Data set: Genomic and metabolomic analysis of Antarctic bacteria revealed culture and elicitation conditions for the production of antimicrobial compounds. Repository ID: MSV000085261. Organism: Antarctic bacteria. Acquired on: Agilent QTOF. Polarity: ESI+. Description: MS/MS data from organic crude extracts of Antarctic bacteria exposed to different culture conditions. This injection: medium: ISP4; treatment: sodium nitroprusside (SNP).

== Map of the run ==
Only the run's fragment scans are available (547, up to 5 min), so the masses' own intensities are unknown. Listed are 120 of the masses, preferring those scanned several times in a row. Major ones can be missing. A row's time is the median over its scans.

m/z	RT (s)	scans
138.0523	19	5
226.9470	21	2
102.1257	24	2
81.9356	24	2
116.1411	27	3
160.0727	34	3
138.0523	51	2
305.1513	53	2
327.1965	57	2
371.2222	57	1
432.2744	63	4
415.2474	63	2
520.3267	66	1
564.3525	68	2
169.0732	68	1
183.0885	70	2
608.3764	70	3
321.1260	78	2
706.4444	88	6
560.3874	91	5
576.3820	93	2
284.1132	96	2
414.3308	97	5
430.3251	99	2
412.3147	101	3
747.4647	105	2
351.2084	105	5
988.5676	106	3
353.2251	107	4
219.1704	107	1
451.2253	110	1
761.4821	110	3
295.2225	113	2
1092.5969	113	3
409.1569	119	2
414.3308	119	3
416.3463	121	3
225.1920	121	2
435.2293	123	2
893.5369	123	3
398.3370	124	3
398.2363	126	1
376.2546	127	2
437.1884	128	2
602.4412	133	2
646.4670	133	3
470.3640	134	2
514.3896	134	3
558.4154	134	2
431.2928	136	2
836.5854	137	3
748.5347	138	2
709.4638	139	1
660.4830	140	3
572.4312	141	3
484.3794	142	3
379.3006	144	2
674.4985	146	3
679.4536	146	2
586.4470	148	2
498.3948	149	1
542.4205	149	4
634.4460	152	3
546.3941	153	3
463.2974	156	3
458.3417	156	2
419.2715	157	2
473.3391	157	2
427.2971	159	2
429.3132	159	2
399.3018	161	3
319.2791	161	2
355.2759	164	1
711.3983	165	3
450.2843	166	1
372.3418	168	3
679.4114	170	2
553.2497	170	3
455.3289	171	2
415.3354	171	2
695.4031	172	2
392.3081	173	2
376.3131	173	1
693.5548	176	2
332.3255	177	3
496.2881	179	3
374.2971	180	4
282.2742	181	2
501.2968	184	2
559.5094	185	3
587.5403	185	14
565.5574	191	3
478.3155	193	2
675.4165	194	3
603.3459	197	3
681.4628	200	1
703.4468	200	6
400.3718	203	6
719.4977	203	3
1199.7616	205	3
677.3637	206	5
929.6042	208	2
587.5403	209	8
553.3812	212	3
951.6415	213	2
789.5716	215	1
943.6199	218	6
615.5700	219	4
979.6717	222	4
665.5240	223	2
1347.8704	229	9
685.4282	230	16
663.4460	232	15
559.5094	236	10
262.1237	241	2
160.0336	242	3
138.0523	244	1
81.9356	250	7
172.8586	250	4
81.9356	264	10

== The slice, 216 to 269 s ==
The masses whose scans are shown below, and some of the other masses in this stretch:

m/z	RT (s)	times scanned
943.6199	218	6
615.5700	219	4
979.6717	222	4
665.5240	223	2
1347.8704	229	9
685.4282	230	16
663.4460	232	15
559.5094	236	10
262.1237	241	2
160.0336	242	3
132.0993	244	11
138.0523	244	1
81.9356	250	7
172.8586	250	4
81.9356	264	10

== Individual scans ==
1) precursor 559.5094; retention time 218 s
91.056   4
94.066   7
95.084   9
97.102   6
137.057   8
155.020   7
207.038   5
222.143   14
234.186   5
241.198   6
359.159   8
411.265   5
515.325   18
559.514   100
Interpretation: The ion is C34H68N2NaO2+. This ion alone may not settle the call.

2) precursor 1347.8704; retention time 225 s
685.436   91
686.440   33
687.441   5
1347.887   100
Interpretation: The ion is C84H126NaO8P2+. This ion alone may not settle the call. Much of the strong signal is not assigned to this ion.

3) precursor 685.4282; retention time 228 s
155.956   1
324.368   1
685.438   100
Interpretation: The ion is C42H63NaO4P+. This ion alone may not settle the call.

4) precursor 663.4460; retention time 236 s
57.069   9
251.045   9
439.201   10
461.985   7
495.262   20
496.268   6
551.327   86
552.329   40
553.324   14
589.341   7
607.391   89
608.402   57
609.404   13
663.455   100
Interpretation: Likely Tris(2,4-di-tert-butylphenyl)phosphate, CC(C)(C)c1ccc(OP(=O)(Oc2ccc(C(C)(C)C)cc2C(C)(C)C)Oc2ccc(C(C)(C)C)cc2C(C)(C)C)c(C(C)(C)C)c1 (C42H63O4P, [M+H]+). (p = 0.86). Likely class: Organic phosphoric acids and derivatives.
Ranked candidates for C42H63O4P [M+H]+:
  Tris(2,4-di-tert-butylphenyl)phosphate, CC(C)(C)c1ccc(OP(=O)(Oc2ccc(C(C)(C)C)cc2C(C)(C)C)Oc2ccc(C(C)(C)C)cc2C(C)(C)C)c(C(C)(C)C)c1: 86%
  none of these: 14%
Assigned peaks:
  m/z 663.455 precursor
  m/z 607.391 C38H56O4P+
  m/z 551.327 C34H48O4P+
  m/z 495.262 C30H40O4P+
  m/z 439.201 C26H32O4P+
  m/z 251.045 C12H12O4P+
  m/z 57.069 C4H9+

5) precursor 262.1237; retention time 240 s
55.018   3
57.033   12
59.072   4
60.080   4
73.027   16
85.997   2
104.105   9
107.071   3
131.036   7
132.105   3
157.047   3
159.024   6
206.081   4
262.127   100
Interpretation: Fragments with one fitting formula: 60.080 C3H10N+, 57.033 C3H5O+, 55.018 C3H3O+.

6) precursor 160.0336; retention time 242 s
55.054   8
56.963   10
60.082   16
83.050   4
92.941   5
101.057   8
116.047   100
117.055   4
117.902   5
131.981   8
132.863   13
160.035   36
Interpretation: Unknown.

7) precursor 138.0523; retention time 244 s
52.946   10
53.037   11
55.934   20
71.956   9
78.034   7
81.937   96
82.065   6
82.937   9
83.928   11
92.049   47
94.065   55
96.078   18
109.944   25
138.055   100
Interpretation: Fragments with one fitting formula: 82.065 C5H8N+.

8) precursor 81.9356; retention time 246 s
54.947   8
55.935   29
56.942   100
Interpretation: Likely inorganic or metal-containing ion. (p = 0.80)

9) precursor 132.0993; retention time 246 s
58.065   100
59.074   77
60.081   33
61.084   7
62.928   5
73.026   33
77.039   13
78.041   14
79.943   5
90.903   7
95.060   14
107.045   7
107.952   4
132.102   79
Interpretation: Neutral losses: C3H9N to 73.026. Fragments with one fitting formula: 60.081 C3H10N+, 58.065 C3H8N+.

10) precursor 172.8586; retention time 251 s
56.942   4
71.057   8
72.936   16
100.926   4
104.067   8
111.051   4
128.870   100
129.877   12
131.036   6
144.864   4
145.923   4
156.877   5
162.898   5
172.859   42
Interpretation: Likely inorganic or metal-containing ion. (p = 0.80)

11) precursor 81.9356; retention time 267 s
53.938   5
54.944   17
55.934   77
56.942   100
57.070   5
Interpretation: Likely inorganic or metal-containing ion. (p = 0.80)

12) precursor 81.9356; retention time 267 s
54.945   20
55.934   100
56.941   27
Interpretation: Likely inorganic or metal-containing ion. (p = 0.80)

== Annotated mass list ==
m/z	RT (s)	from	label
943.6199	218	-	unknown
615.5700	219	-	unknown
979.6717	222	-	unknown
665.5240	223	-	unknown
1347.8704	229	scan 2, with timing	probably [2M+Na]+ of the molecule that gives 663.4460 (likely Tris(2,4-di-tert-butylphenyl)phosphate), usually a lab contaminant
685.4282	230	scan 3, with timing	probably [M+Na]+ of the molecule that gives 663.4460 (likely Tris(2,4-di-tert-butylphenyl)phosphate), usually a lab contaminant
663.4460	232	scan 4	likely Tris(2,4-di-tert-butylphenyl)phosphate, C42H63O4P [M+H]+, usually a lab contaminant
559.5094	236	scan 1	probably C34H68N2NaO2+
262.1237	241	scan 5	unknown
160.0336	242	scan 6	unknown
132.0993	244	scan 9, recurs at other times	unknown (perhaps background, or a peak's tail)
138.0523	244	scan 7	unknown
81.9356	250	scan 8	probably an inorganic or metal-containing ion
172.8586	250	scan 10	probably an inorganic or metal-containing ion
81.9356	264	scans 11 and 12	probably an inorganic or metal-containing ion

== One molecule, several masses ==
- At 232 s, 3 masses probably come from one molecule, likely Tris(2,4-di-tert-butylphenyl)phosphate (C42H63O4P), usually a lab contaminant: 663.4460 [M+H]+, 685.4282 [M+Na]+ and 1347.8704 [2M+Na]+.